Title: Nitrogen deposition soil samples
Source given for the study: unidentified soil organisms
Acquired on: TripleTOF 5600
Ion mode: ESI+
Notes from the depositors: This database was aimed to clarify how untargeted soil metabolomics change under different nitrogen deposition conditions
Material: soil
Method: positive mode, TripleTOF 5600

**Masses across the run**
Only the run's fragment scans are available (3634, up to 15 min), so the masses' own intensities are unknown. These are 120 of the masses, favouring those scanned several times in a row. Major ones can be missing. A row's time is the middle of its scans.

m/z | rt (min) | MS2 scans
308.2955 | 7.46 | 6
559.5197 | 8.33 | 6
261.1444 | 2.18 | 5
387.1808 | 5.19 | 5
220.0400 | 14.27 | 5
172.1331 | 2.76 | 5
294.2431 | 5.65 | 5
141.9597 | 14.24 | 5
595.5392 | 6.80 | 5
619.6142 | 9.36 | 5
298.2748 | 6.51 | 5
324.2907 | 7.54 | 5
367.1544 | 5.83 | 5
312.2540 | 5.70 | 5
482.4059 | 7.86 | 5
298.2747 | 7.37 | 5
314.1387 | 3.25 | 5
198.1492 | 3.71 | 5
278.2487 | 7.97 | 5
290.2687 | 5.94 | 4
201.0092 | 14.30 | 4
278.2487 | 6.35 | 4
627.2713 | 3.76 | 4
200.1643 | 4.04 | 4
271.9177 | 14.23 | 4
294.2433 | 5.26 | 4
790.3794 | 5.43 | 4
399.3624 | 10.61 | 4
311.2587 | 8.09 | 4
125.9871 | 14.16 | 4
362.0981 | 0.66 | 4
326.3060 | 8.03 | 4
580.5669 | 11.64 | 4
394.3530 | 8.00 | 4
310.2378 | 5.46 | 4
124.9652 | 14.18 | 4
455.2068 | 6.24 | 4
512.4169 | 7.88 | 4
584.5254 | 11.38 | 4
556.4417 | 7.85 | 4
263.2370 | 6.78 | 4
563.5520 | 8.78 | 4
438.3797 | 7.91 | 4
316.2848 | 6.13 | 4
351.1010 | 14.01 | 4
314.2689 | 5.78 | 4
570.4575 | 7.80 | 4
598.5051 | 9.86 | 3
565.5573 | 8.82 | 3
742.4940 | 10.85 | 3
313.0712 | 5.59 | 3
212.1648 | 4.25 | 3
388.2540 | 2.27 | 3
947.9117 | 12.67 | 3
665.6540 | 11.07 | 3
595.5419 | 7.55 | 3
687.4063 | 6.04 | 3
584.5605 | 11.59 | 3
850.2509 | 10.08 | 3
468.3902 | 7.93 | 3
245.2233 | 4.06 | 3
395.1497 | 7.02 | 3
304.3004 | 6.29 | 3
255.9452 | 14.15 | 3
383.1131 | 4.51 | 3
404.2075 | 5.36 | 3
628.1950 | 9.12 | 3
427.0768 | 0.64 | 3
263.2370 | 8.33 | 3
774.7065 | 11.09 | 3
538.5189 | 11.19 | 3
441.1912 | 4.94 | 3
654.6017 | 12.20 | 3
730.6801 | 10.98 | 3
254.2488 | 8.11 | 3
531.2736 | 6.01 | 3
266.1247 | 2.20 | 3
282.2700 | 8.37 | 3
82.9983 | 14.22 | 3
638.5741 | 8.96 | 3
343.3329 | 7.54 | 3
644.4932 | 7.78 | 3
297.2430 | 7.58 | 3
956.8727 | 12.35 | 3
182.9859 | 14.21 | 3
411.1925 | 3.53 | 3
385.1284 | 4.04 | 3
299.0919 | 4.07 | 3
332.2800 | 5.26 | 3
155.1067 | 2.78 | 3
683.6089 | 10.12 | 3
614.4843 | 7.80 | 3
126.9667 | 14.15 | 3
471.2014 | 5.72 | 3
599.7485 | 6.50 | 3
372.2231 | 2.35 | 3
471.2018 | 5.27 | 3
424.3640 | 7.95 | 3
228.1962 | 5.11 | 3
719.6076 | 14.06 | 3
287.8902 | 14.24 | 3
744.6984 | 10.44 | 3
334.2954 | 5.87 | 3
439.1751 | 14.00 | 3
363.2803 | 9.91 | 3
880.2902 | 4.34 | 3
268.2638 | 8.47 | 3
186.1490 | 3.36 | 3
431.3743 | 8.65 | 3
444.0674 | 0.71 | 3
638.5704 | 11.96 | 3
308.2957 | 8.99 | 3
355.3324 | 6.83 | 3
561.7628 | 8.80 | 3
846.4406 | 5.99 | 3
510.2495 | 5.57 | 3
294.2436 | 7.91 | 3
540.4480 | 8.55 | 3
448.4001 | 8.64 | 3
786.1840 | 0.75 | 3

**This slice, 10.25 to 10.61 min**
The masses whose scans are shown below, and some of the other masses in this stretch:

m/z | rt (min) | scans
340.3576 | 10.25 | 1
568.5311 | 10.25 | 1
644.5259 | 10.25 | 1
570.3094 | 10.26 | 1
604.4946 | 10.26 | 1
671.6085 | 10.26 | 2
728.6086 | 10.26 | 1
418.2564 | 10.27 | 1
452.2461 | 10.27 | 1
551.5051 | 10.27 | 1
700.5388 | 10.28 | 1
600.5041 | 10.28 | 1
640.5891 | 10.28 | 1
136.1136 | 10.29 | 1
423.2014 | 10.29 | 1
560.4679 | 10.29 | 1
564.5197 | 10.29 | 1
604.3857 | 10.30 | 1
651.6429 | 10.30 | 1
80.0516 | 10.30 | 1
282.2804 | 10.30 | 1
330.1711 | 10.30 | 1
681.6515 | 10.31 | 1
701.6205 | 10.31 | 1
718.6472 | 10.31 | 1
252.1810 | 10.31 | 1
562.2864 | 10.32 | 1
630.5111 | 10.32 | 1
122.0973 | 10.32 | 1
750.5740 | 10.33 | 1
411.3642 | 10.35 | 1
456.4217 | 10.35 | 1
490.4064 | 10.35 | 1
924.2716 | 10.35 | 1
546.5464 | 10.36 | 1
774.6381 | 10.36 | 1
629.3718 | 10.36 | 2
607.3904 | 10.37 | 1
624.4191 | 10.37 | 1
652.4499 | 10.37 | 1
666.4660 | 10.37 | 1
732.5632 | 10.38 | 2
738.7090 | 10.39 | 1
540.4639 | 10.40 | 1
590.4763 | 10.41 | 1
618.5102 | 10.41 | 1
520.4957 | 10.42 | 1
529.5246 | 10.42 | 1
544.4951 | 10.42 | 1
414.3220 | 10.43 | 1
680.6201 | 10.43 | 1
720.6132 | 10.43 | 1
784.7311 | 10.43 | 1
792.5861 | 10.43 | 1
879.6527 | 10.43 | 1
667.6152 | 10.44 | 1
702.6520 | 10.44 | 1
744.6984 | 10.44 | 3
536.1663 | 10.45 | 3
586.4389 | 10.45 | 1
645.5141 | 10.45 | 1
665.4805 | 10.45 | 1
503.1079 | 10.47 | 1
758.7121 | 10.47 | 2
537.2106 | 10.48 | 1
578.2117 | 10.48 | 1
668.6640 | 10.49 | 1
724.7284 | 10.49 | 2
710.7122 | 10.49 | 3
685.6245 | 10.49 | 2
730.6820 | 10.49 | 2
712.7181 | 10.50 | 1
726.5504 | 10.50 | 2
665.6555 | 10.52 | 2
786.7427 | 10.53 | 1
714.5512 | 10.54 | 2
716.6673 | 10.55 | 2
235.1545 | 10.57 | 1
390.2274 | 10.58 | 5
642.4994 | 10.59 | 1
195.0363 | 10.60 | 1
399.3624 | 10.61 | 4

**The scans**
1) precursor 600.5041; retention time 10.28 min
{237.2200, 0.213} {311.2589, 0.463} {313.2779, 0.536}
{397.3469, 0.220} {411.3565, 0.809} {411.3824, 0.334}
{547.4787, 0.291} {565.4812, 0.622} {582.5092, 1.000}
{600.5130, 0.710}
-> Not annotated.

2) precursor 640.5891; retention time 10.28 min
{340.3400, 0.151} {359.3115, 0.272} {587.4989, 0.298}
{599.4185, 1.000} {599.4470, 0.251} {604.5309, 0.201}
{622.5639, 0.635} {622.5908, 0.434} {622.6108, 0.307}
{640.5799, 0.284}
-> Tentative composition C39H78NO5+. Some main peaks are unassigned, so the spectrum may be mixed.

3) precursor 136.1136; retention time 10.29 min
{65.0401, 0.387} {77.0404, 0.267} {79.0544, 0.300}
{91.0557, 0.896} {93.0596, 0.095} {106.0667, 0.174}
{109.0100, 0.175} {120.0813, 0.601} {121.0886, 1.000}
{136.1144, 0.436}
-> Composition C9H14N+; not identified further. (p = 1.00).
Fragment ions: 120.0813 = C8H10N+ (CH4 lost); 106.0667 = C7H8N+ (C2H6 lost); 91.0557 = C7H7+ (C2H7N lost); 79.0544 = C6H7+ (C3H7N lost); 65.0401 = C5H5+ (C4H9N lost)

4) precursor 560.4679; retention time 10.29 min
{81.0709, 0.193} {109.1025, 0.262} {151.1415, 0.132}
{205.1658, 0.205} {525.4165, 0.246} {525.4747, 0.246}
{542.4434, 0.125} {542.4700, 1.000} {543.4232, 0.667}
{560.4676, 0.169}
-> Tentative composition C35H62NO4+. Another ion of the same compound would help confirm this.

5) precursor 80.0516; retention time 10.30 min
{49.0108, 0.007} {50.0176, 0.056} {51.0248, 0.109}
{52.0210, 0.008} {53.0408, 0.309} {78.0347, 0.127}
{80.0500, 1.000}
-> Composition C5H6N+; not identified further.

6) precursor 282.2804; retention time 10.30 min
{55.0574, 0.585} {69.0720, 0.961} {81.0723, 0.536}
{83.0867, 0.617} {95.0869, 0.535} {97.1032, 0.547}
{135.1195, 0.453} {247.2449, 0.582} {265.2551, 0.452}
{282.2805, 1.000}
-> Composition C18H36NO+; not identified further. Possibly formed in the source.

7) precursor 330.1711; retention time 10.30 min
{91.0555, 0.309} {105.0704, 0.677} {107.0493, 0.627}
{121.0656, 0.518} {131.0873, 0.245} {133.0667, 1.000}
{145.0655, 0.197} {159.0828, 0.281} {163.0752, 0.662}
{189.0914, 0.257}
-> Composition C19H24NO4+; not identified further. (p = 1.00). Class: Benzene and substituted derivatives.
Fragment ions: 189.0914 = C12H13O2+; 163.0752 = C10H11O2+; 145.0655 = C10H9O+; 131.0873 = C10H11+; 121.0656 = C8H9O+; 107.0493 = C7H7O+; 105.0704 = C8H9+; 91.0555 = C7H7+

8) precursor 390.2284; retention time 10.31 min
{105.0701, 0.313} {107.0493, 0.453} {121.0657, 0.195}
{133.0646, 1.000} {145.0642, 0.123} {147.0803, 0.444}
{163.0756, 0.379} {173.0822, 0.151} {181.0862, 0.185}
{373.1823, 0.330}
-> Composition C22H32NO5+; not identified further. (p = 0.99).
Fragment ions: 181.0862 = C10H13O3+; 173.0822 = C8H13O4+; 163.0756 = C10H11O2+; 147.0803 = C10H11O+; 145.0642 = C10H9O+; 133.0646 = C9H9O+; 121.0657 = C8H9O+; 107.0493 = C7H7O+; 105.0701 = C8H9+

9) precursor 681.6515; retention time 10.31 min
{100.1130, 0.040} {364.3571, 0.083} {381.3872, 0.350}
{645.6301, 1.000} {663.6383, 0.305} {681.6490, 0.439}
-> Likely formula C42H84N2O4 ([M+H]+, ion C42H85N2O4+). (p = 0.98). Class: Fatty Acyls.
Fragment ions: 681.6490 = C42H85N2O4+ precursor; 663.6383 = C42H83N2O3+ (H2O lost); 645.6301 = C42H81N2O2+ (2 H2O lost); 381.3872 = C24H49N2O+; 364.3571 = C24H46NO+
Ranked candidates for C42H84N2O4 [M+H]+: CCCCCCC(O)CCCCCCCCCCC(=O)NCCCCCCNC(=O)CCCCCCCCCCC(O)CCCCCC (0.46); CCCCCCCCC(O)CCCCCCCCC(=O)NCCCCCCNC(=O)CCCCCCCCC(O)CCCCCCCC (0.05); not listed (0.49)

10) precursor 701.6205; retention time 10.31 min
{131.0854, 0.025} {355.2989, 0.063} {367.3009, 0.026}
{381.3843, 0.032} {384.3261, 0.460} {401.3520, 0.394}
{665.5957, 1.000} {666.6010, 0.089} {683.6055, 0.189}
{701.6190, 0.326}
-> Tentatively CCCCCCC(O)CCCCCCCCCCC(=O)NCc1cccc(CNC(=O)CCCCCCCCCCC(O)CCCCCC)c1 or a related isomer (C44H80N2O4, [M+H]+). (p = 0.55). Class: Fatty Acyls.
Fragment ions: 701.6190 = C44H81N2O4+ precursor; 683.6055 = C44H79N2O3+ (H2O lost); 665.5957 = C44H77N2O2+ (2 H2O lost); 401.3520 = C26H45N2O+; 384.3261 = C26H42NO+

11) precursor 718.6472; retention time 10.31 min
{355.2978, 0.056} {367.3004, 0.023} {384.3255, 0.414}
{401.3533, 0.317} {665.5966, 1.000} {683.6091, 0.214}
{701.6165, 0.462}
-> Likely formula C44H80N2O4 ([M+NH4]+, ion C44H84N3O4+). (p = 0.72).
Fragment ions: 701.6165 = C44H81N2O4+ (NH3 lost); 683.6091 = C44H79N2O3+ (H2O + NH3 lost); 665.5966 = C44H77N2O2+ (2 H2O + NH3 lost); 401.3533 = C26H45N2O+

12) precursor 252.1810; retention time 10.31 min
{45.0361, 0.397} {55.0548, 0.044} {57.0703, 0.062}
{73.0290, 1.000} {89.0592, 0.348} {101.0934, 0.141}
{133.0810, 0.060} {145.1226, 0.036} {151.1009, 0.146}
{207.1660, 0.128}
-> Tentatively 2-[2-(2-butoxyethoxy)ethoxy]ethyl formate, CCCCOCCOCCOCCOC=O (C11H22O5, [M+NH4]+). (p = 0.60).
Fragment ions: 89.0592 = C4H9O2+; 73.0290 = C3H5O2+; 57.0703 = C4H9+; 55.0548 = C4H7+
Ranked candidates for C11H22O5 [M+NH4]+: 2-[2-(2-butoxyethoxy)ethoxy]ethyl formate, CCCCOCCOCCOCCOC=O (0.60); not listed (0.40)

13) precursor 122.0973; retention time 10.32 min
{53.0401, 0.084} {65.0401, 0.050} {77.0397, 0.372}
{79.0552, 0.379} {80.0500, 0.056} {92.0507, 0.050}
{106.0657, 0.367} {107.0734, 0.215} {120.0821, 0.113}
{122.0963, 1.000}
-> Likely formula C8H11N ([M+H]+, ion C8H12N+). (p = 0.99). Class: Pyridines and derivatives.
Fragment ions: 122.0963 = C8H12N+ precursor; 106.0657 = C7H8N+ (CH4 lost); 92.0507 = C6H6N+ (C2H6 lost); 80.0500 = C5H6N+ (C3H6 lost); 79.0552 = C6H7+ (C2H5N lost); 77.0397 = C6H5+ (C2H7N lost); 65.0401 = C5H5+ (C3H7N lost); 53.0401 = C4H5+ (C4H7N lost)
Ranked candidates for C8H11N [M+H]+: 2,4,6-Trimethylpyridine, Cc1cc(C)nc(C)c1 (0.28); 2,3,6-trimethylpyridine, Cc1ccc(C)c(C)n1 (0.06); 2,3,5-Trimethylpyridine, Cc1cnc(C)c(C)c1 (0.04); not listed (0.62)

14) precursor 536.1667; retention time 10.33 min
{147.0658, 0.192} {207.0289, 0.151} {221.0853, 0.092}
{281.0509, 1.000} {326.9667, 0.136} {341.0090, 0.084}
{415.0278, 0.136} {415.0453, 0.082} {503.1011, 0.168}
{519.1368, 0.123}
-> Reads as siloxane background ion. (p = 0.95)

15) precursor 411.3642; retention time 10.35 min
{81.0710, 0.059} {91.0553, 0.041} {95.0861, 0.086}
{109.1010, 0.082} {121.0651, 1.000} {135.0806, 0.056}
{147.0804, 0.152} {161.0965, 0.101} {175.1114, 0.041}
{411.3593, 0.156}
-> Composition C29H47O+; not identified further. (p = 1.00).
Fragment ions: 411.3593 = C29H47O+ precursor; 175.1114 = C12H15O+; 161.0965 = C11H13O+; 147.0804 = C10H11O+; 135.0806 = C9H11O+; 121.0651 = C8H9O+; 109.1010 = C8H13+; 95.0861 = C7H11+; 91.0553 = C7H7+; 81.0710 = C6H9+
Ranked candidates for C29H46O [M+H]+: stigmast-1,4-dien-3-one, CCC(CCC(C)C1CCC2C3CCC4=CC(=O)C=CC4(C)C3CCC12C)C(C)C (0.40); 5DFB5B8A-B23B-476A-A16D-E3081D5A7195, CCC(CCC(C)C1CCC2C3CCC4=CC=CC(=O)C4(C)C3CCC12C)C(C)C (0.04); not listed (0.56)

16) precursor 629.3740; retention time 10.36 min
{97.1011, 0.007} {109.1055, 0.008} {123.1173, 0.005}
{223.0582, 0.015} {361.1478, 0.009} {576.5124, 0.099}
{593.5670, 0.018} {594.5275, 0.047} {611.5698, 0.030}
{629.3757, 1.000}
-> Tentative composition C38H55NaO4P+. Another ion of the same compound would help confirm this.

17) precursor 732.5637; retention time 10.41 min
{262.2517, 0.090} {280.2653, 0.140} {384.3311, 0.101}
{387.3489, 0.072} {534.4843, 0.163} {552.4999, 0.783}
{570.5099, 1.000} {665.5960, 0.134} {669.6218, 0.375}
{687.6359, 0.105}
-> A weak lead: HexCer 34:1;O4, C40H77NO10, [M+H]+. (p = 0.51).
Fragment ions: 570.5099 = C34H68NO5+; 552.4999 = C34H66NO4+; 534.4843 = C34H64NO3+; 387.3489 = C23H47O4+; 280.2653 = C18H34NO+; 262.2517 = C18H32N+

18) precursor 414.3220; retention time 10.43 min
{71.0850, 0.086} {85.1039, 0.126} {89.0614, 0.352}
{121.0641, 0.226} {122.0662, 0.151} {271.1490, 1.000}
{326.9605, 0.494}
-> Fragments with one fitting formula: 89.0614 C4H9O2+, 71.0850 C5H11+.

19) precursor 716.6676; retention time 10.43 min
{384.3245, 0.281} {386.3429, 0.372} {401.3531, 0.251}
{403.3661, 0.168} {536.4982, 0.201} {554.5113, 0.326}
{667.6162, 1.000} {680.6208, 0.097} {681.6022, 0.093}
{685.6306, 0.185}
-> Mass differences fit CH5N to 685.6306. Tentative formulas, best first: C45H86N3O3+ 0.42.

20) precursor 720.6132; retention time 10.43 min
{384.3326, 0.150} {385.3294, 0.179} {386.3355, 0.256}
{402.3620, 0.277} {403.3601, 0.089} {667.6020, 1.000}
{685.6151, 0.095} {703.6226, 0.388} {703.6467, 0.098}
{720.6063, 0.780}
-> Tentative composition C42H83NNaO6+. Another ion of the same compound would help confirm this.

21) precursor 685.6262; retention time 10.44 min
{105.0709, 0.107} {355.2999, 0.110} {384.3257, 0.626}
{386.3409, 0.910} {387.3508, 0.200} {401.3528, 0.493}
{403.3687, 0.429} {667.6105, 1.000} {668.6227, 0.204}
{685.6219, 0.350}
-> Likely formula C44H80N2O3 ([M+H]+, ion C44H81N2O3+). (p = 0.88). Class: Fatty Acyls.
Fragment ions: 685.6219 = C44H81N2O3+ precursor; 667.6105 = C44H79N2O2+ (H2O lost); 403.3687 = C26H47N2O+; 401.3528 = C26H45N2O+; 386.3409 = C26H44NO+; 384.3257 = C26H42NO+; 355.2999 = C25H39O+; 105.0709 = C8H9+
Ranked candidates for C44H80N2O3 [M+H]+: CCCCCCCCCCCCCCCCCC(=O)NCc1cccc(CNC(=O)CCCCCCCCCCC(O)CCCCCC)c1 (0.23); CCCCCCCCCCCCCCCCCC(=O)NCc1cccc(CNC(=O)CCCCCCCCCCCCCCCCCO)c1 (in silico) (0.03); not listed (0.74)

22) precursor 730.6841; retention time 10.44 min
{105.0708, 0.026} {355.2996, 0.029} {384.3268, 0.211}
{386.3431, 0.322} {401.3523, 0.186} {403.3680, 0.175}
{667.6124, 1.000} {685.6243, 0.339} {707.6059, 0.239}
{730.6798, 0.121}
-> Mass differences fit C2H7N to 685.6243. Tentative formulas, best first: C46H88N3O3+ 0.18.

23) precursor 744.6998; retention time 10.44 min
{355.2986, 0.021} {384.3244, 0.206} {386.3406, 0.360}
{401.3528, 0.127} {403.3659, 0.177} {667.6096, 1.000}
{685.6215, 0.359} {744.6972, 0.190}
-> Mass differences fit C3H9N to 685.6215. Tentative formulas, best first: C47H90N3O3+ 0.08.

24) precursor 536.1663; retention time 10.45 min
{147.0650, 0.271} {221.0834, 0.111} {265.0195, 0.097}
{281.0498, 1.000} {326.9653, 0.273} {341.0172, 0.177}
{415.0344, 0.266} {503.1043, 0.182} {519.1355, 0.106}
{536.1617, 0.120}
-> Reads as siloxane background ion. (p = 0.95)

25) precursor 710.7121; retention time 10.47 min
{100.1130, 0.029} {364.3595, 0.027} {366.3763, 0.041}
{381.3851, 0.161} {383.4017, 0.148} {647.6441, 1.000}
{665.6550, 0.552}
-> Mass differences fit C2H7N to 665.6550. Tentative formulas, best first: C49H92NO+ 0.19.

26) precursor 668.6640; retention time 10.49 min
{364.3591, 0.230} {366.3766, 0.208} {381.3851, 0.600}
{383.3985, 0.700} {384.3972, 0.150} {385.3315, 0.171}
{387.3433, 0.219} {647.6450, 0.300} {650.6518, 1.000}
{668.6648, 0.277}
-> Mass differences fit H2O to 650.6518. Tentative formulas, best first: C41H86N3O3+ 0.09.

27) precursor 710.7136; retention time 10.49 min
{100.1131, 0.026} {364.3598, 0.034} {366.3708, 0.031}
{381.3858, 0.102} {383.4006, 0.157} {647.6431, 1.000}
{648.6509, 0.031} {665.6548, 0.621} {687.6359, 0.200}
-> Mass differences fit C2H7N to 665.6548. Tentative formulas, best first: C44H92N3O3+ 0.37.

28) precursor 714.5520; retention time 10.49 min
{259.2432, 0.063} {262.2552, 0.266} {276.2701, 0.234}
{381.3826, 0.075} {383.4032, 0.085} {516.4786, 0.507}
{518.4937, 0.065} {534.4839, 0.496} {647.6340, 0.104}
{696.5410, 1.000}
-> Likely formula C40H75NO9 ([M+H]+, ion C40H76NO9+). (p = 0.98). Class: Sphingolipids.
Fragment ions: 696.5410 = C40H74NO8+ (H2O lost); 534.4839 = C34H64NO3+; 518.4937 = C34H64NO2+; 516.4786 = C34H62NO2+; 276.2701 = C19H34N+; 262.2552 = C18H32N+; 259.2432 = C19H31+

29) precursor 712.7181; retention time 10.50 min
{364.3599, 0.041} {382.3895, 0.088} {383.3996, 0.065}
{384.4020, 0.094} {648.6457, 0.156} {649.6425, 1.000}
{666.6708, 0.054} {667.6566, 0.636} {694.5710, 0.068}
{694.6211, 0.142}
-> Mass differences fit C2H7N to 667.6566. Tentative formulas, best first: C45H94NO4+ 0.46.

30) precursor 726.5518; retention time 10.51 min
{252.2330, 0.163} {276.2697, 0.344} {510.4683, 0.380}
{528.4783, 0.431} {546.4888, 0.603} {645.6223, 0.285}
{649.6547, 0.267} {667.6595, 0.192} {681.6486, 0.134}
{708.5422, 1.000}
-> Likely formula C41H75NO9 ([M+H]+, ion C41H76NO9+). (p = 0.99).
Fragment ions: 708.5422 = C41H74NO8+ (H2O lost); 546.4888 = C35H64NO3+; 528.4783 = C35H62NO2+; 276.2697 = C19H34N+; 252.2330 = C16H30NO+

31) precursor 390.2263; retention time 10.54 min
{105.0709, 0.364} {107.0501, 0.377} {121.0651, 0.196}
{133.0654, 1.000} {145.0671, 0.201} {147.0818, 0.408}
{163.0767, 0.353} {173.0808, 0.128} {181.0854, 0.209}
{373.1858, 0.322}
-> Composition C22H32NO5+; not identified further. (p = 0.99).
Fragment ions: 181.0854 = C10H13O3+; 173.0808 = C8H13O4+; 163.0767 = C10H11O2+; 147.0818 = C10H11O+; 133.0654 = C9H9O+; 121.0651 = C8H9O+; 107.0501 = C7H7O+; 105.0709 = C8H9+

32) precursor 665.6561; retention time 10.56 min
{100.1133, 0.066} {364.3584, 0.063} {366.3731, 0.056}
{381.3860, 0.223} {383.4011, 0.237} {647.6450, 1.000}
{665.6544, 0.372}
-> Likely formula C42H84N2O3 ([M+H]+, ion C42H85N2O3+). (p = 1.00).
Fragment ions: 665.6544 = C42H85N2O3+ precursor; 647.6450 = C42H83N2O2+ (H2O lost); 383.4011 = C24H51N2O+; 381.3860 = C24H49N2O+; 366.3731 = C24H48NO+; 364.3584 = C24H46NO+; 100.1133 = C6H14N+
Ranked candidates for C42H84N2O3 [M+H]+: CCCCCCCCCCCCCCCCCC(=O)NCCCCCCNC(=O)CCCCCCCCCCC(O)CCCCCC (in silico) (0.16); CCCCCCCCCCCCCCCCCC(=O)NCCCCCCNC(=O)CC(O)CCCCCCCCCCCCCCC (in silico) (0.04); not listed (0.80)

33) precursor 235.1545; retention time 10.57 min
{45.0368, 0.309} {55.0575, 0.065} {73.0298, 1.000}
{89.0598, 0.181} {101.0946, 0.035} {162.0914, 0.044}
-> Likely formula C11H22O5 ([M+H]+, ion C11H23O5+). (p = 0.99).
Fragment ions: 89.0598 = C4H9O2+; 73.0298 = C3H5O2+
Ranked candidates for C11H22O5 [M+H]+: 2-[2-(2-butoxyethoxy)ethoxy]ethyl formate, CCCCOCCOCCOCCOC=O (0.29); not listed (0.71)

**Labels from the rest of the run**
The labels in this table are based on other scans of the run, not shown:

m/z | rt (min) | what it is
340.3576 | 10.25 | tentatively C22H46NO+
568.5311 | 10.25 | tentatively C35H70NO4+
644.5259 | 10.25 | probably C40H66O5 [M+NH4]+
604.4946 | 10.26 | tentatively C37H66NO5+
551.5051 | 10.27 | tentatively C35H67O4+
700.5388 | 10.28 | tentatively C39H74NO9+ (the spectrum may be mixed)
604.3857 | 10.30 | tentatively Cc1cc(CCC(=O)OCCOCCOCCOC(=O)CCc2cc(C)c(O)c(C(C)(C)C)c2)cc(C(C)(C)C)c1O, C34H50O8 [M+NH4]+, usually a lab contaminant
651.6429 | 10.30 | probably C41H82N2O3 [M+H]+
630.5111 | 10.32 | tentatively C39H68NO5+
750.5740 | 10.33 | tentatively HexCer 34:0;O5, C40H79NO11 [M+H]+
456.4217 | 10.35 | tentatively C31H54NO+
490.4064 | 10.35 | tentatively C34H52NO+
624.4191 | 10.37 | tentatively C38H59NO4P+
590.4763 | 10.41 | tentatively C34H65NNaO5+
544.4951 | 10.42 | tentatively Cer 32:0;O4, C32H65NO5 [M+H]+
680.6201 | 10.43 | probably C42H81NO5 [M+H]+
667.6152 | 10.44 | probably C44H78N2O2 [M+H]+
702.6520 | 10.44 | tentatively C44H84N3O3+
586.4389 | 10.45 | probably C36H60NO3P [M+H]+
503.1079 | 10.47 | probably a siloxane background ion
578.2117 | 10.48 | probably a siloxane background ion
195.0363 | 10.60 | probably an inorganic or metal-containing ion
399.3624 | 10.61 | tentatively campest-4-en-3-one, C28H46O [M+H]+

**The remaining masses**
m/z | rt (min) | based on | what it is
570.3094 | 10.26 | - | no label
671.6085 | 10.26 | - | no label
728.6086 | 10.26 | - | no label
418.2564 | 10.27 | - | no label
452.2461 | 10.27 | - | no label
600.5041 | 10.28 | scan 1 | no label
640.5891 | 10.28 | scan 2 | tentatively C39H78NO5+ (the spectrum may be mixed)
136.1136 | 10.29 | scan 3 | C9H14N+
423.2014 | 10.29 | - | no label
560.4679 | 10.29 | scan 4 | tentatively C35H62NO4+
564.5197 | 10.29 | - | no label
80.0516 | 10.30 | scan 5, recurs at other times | probably C5H6N+ (perhaps background, or a peak's tail)
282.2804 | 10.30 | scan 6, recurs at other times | probably C18H36NO+ (perhaps background, or a peak's tail)
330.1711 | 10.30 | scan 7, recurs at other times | C19H24NO4+ (perhaps background, or a peak's tail)
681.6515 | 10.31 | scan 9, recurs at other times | probably C42H84N2O4 [M+H]+ (perhaps background, or a peak's tail)
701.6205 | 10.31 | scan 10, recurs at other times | tentatively CCCCCCC(O)CCCCCCCCCCC(=O)NCc1cccc(CNC(=O)CCCCCCCCCCC(O)CCCCCC)c1 or an isomer, C44H80N2O4 [M+H]+, usually a lab contaminant (perhaps background, or a peak's tail)
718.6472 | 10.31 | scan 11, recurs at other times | probably C44H80N2O4 [M+NH4]+ (perhaps background, or a peak's tail)
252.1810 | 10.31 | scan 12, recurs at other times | tentatively 2-[2-(2-butoxyethoxy)ethoxy]ethyl formate, C11H22O5 [M+NH4]+, usually a lab contaminant (perhaps background, or a peak's tail)
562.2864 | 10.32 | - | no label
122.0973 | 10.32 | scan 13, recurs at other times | probably C8H11N [M+H]+ (perhaps background, or a peak's tail)
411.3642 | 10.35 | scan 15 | C29H47O+
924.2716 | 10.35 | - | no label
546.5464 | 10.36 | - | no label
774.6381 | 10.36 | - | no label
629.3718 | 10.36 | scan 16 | tentatively C38H55NaO4P+
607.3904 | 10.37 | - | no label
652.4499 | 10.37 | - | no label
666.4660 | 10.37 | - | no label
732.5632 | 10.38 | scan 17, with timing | tentatively HexCer 34:1;O4, C40H77NO10 [M+H]+, though it may just be [M+H-H2O]+ of the molecule that gives 750.5740 (tentatively HexCer 34:0;O5)
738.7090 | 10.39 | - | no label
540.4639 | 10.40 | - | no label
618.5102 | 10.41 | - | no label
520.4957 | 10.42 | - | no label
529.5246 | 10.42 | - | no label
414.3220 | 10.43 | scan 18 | no label
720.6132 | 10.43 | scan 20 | tentatively C42H83NNaO6+
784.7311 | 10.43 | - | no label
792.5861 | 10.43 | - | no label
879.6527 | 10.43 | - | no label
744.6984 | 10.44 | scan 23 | no label
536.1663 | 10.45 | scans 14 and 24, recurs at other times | probably a siloxane background ion (perhaps background, or a peak's tail)
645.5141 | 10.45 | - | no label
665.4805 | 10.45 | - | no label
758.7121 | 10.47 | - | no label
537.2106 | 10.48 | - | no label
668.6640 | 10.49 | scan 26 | no label
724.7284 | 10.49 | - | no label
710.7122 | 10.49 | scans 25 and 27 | no label
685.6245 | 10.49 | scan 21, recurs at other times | probably C44H80N2O3 [M+H]+ (perhaps background, or a peak's tail)
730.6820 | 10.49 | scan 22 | no label
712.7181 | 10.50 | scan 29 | no label
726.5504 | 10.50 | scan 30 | probably C41H75NO9 [M+H]+
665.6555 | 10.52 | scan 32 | probably C42H84N2O3 [M+H]+
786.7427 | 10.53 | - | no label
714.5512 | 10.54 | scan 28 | probably C40H75NO9 [M+H]+
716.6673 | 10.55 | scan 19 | no label
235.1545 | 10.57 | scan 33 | probably C11H22O5 [M+H]+
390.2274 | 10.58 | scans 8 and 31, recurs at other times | C22H32NO5+ (perhaps background, or a peak's tail)
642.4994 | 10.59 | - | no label